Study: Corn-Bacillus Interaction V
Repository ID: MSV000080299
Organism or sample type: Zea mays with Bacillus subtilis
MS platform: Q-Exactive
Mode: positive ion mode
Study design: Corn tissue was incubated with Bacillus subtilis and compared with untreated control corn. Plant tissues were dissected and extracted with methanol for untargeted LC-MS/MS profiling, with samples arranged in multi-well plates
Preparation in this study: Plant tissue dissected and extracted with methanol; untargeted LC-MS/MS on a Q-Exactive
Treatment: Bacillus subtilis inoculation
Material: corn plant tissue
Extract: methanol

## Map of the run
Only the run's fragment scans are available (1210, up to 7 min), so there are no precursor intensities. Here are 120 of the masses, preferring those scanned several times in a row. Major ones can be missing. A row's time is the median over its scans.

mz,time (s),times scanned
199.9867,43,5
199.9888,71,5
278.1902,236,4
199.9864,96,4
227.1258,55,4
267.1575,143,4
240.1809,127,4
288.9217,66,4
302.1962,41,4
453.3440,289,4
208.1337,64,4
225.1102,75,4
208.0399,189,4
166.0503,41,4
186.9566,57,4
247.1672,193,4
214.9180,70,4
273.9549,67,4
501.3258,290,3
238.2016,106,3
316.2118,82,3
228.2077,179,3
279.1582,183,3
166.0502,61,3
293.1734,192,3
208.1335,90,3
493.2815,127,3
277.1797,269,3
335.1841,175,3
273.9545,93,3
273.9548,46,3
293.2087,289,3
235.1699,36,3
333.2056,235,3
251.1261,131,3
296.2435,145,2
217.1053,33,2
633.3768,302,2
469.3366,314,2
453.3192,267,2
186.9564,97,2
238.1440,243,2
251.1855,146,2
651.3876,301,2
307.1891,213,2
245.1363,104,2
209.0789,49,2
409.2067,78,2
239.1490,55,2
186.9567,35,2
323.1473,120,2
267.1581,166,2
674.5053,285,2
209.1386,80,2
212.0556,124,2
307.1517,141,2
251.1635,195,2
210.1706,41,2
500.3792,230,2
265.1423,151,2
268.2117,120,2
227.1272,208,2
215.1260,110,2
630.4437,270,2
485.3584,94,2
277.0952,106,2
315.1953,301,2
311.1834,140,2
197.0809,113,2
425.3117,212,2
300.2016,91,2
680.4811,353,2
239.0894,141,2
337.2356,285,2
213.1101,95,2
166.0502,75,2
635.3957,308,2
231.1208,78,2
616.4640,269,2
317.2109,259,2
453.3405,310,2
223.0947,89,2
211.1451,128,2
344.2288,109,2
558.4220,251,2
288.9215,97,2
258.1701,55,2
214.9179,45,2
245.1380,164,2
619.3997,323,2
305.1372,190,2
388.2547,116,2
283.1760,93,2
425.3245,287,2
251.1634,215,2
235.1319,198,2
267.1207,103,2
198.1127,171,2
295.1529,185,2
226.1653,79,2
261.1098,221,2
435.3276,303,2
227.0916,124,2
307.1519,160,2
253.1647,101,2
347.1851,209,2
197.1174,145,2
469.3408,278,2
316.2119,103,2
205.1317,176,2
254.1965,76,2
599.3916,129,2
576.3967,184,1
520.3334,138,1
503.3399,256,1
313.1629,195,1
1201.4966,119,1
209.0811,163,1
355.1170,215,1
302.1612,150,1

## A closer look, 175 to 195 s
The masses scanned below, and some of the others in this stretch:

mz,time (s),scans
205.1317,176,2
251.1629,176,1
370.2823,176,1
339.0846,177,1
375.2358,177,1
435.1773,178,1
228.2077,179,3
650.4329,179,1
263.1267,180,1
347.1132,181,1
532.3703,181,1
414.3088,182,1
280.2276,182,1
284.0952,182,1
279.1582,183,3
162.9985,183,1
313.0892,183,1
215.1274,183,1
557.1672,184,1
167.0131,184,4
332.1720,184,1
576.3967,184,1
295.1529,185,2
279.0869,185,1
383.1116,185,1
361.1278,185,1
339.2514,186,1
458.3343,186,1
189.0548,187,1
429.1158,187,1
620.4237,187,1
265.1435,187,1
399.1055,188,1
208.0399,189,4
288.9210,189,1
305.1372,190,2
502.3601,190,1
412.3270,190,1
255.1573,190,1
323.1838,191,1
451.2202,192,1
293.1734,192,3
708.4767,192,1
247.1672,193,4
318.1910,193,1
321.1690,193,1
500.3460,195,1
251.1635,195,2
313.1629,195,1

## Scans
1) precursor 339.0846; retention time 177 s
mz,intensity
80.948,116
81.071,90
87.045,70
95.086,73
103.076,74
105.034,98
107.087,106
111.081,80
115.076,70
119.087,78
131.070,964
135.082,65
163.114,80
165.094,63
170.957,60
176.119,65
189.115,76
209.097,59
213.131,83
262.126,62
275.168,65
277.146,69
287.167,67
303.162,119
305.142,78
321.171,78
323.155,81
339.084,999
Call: Tentative composition C17H16NaO6+.
Peaks: m/z 339.084 C17H16NaO6+ (precursor); m/z 209.097 C15H13O+; m/z 131.070 C6H11O3+; m/z 115.076 C6H11O2+; m/z 111.081 C7H11O+; m/z 105.034 C7H5O+; m/z 103.076 C5H11O2+; m/z 95.086 C7H11+; m/z 87.045 C4H7O2+; m/z 81.071 C6H9+

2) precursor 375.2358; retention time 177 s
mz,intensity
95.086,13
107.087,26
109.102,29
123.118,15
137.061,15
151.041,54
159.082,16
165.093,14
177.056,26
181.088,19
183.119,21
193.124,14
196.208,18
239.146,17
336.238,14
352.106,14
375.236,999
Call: The ion is C17H36NaO7+. This ion alone may not settle the call.

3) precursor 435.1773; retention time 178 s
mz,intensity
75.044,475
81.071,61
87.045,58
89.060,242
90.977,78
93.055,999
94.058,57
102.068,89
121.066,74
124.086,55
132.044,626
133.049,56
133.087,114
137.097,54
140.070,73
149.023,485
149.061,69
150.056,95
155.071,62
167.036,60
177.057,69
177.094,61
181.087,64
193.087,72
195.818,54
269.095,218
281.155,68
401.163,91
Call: Ion C21H27N2O8+, likely [M+H]+ of C21H26N2O8; structure open. A better scan would help confirm this.
Peaks: m/z 269.095 C20H13O+; m/z 193.087 C11H13O3+; m/z 149.023 C8H5O3+; m/z 132.044 C8H6NO+; m/z 93.055 C3H9O3+; m/z 89.060 C4H9O2+; m/z 87.045 C4H7O2+; m/z 81.071 C6H9+; m/z 75.044 C3H7O2+
Candidates for C21H26N2O8 [M+H]+, with the chance of each: O=C(Nc1ccc(Cc2ccc(NC(=O)OCC(O)CO)cc2)cc1)OCC(O)CO (in silico), p=15%; not listed, p=85%

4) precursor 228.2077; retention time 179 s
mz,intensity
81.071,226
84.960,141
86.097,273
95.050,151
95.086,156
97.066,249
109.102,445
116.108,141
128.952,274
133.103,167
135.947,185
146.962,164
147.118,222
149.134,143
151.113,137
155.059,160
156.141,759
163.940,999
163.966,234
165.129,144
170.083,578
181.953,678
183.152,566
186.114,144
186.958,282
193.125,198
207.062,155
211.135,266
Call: Tentative composition C12H26N3O+. A better scan would help confirm this.

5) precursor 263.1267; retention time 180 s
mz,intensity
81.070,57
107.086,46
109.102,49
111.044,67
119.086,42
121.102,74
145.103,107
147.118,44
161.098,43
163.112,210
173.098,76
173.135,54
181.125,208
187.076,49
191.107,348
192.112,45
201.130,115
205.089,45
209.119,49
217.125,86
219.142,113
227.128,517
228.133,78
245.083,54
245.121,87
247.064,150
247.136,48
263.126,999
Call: By mass alone: 163.112 C11H15O+, 121.102 C9H13+, 119.086 C9H11+, 111.044 C6H7O2+, 109.102 C8H13+, 107.086 C8H11+, 81.070 C6H9+. Candidate ion formulas, none certain: C15H19O4+ 0.28.

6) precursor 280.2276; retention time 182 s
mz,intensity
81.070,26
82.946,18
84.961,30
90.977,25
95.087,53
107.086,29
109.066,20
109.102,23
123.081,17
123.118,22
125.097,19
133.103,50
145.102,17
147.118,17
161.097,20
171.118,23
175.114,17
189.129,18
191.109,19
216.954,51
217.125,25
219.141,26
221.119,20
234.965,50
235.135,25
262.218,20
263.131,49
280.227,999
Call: Tentative composition C17H30NO2+.

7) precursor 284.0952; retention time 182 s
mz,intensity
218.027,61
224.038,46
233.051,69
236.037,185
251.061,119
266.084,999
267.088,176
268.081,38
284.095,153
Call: Neutral losses: H2O to 266.084. Candidate ion formulas, none certain: C13H18NO4S+ 0.89. If right, neutral C13H17NO4S, [M+H]+. Assuming C13H18NO4S+: fragment formulas: 266.084 C13H16NO3S+, 236.037 C11H10NO3S+, 224.038 C10H10NO3S+, 218.027 C11H8NO2S+.

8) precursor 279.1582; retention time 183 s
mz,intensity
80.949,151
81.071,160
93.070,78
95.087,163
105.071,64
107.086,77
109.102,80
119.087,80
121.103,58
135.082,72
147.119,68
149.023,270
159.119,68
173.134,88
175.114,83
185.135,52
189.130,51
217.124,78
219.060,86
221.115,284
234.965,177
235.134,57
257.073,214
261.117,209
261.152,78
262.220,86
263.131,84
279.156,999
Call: By mass alone: 109.102 C8H13+, 107.086 C8H11+, 93.070 C7H9+, 81.071 C6H9+.

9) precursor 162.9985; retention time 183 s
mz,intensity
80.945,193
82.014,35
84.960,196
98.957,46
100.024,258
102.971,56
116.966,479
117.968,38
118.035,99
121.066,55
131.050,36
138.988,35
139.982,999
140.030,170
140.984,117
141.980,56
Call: Reads as inorganic or metal-containing ion. A better scan would help confirm this.

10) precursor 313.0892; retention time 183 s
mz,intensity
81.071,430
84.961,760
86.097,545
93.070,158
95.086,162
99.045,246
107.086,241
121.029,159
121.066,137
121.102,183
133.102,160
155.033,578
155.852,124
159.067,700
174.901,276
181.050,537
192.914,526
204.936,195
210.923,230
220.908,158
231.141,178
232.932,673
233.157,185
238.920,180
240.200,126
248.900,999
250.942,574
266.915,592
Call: By mass alone: 133.102 C10H13+, 107.086 C8H11+, 99.045 C5H7O2+, 95.086 C7H11+, 93.070 C7H9+, 86.097 C5H12N+, 81.071 C6H9+.

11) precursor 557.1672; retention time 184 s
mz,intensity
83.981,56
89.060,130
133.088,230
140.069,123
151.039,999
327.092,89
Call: Ion C28H29O12+, likely [M+H-H2O]+ of C28H30O13; structure open. A better scan would help confirm this.
Peaks: m/z 327.092 C11H19O11+; m/z 151.039 C8H7O3+; m/z 89.060 C4H9O2+

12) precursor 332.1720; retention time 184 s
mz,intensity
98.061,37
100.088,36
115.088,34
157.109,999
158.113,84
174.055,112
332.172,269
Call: Unassigned.

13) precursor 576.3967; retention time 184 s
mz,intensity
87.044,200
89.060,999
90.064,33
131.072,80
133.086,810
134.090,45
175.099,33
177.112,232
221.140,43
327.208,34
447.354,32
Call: Tentative composition C26H58NO12+.
Peaks: m/z 177.112 C8H17O4+; m/z 133.086 C6H13O3+; m/z 89.060 C4H9O2+; m/z 87.044 C4H7O2+

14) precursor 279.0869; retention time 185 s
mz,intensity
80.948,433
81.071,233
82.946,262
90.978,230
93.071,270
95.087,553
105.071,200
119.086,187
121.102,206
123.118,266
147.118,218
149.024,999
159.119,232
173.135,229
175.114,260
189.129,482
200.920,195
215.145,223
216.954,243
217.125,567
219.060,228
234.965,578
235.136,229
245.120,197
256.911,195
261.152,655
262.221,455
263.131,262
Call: By mass alone: 119.086 C9H11+, 105.071 C8H9+, 93.071 C7H9+, 81.071 C6H9+.

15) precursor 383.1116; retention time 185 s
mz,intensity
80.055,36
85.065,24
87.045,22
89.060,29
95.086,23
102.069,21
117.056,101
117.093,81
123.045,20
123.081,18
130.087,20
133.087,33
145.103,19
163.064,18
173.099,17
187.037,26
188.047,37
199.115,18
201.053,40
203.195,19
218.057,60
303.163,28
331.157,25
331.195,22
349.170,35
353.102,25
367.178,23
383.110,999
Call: Tentative composition C19H20NaO7+. A better scan would help confirm this.

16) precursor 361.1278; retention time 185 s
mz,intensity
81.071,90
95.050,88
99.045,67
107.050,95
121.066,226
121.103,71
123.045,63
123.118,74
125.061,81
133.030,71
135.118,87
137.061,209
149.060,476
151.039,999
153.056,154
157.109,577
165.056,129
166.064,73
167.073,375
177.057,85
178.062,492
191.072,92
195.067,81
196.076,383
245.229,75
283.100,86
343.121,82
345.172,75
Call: Ion C19H21O7+, likely [M+H]+ of C19H20O7; structure open.

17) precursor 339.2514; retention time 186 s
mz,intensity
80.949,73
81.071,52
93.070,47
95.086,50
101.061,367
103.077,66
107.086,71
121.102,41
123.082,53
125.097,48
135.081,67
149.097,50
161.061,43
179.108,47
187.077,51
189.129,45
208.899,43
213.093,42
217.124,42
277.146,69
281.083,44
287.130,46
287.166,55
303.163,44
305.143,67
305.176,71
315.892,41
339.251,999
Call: Tentative composition C20H35O4+. A better scan would help confirm this.

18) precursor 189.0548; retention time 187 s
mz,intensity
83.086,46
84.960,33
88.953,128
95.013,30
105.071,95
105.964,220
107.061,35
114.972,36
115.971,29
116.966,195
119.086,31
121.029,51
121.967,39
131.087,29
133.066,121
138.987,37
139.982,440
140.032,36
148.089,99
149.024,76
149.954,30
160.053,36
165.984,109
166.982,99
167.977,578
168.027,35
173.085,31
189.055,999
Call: Tentative composition C11H9O3+. The call may need more than this one scan. Some main peaks are unassigned, so the spectrum may be mixed.

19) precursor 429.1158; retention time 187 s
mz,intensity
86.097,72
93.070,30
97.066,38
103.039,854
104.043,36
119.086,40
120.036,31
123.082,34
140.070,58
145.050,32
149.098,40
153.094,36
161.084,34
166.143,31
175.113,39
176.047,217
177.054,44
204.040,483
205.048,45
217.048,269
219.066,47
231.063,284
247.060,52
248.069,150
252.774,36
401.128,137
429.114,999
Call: Tentative composition C20H22NaO9+.
Peaks: m/z 429.114 C20H22NaO9+ (precursor); m/z 247.060 C13H11O5+; m/z 231.063 C11H12NaO4+; m/z 219.066 C12H11O4+; m/z 217.048 C10H10NaO4+; m/z 205.048 C9H10NaO4+; m/z 204.040 C9H9NaO4+•; m/z 177.054 C10H9O3+; m/z 176.047 C10H8O3+•; m/z 119.086 C9H11+; m/z 103.039 C4H7O3+
Candidates for C20H22O9 [M+Na]+, with the chance of each: COc1cc(C(=O)C(CO)Oc2c(OC)cc(C=O)cc2OC)cc(OC)c1O (in silico), p=15%; not listed, p=85%

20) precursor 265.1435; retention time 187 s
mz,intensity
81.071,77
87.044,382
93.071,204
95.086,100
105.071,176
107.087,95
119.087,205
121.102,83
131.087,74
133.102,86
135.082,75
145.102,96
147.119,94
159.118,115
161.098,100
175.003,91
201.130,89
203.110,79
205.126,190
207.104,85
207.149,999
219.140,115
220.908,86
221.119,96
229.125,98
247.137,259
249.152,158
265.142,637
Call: The ion is C15H21O4+.

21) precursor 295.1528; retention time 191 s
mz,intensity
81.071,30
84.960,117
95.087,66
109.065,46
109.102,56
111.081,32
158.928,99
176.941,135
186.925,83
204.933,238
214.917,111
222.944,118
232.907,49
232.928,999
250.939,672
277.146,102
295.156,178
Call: Ion C14H24NaO5+, likely [M+Na]+ of C14H24O5; structure open. Some main peaks are unassigned, so the spectrum may be mixed.

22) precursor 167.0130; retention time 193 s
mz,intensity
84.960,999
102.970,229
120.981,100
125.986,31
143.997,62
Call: Reads as calcium adduct ion (CaC5H7N2O2+).

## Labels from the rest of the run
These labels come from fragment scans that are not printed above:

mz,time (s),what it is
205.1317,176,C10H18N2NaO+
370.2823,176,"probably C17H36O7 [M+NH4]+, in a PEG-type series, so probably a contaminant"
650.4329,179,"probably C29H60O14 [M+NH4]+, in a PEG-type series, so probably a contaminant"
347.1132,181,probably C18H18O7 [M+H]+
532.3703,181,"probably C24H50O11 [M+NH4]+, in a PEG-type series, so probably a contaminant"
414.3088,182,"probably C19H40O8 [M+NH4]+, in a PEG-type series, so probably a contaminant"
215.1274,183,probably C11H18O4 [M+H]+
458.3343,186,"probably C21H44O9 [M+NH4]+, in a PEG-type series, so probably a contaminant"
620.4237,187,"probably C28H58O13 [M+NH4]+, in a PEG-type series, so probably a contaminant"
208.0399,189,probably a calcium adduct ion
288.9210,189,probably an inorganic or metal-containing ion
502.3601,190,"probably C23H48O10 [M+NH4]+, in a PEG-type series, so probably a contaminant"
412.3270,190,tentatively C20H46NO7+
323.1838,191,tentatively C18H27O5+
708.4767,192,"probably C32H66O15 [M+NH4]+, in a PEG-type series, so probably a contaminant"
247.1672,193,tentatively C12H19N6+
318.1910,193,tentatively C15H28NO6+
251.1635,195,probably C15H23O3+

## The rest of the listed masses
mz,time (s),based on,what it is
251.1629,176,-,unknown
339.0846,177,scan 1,tentatively C17H16NaO6+
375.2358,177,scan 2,probably C17H36NaO7+
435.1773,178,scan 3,probably C21H26N2O8 [M+H]+
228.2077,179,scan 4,tentatively C12H26N3O+
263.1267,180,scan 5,unknown
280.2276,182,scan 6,tentatively C17H30NO2+
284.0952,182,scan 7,unknown
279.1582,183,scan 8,unknown
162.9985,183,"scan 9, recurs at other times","probably an inorganic or metal-containing ion (perhaps background, or a peak's tail)"
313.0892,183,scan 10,unknown
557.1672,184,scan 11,probably C28H30O13 [M+H-H2O]+
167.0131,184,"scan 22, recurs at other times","probably a calcium adduct ion (perhaps background, or a peak's tail)"
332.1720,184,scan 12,unknown
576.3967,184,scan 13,"tentatively C26H58NO12+, in a PEG-type series, so probably a contaminant"
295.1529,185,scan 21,probably C14H24O5 [M+Na]+ (the spectrum may be mixed)
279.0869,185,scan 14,unknown
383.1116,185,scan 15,tentatively C19H20NaO7+
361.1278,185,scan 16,probably C19H20O7 [M+H]+
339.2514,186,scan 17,tentatively C20H35O4+
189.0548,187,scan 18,tentatively C11H9O3+ (the spectrum may be mixed)
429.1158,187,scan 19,tentatively C20H22NaO9+
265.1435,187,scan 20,probably C15H21O4+
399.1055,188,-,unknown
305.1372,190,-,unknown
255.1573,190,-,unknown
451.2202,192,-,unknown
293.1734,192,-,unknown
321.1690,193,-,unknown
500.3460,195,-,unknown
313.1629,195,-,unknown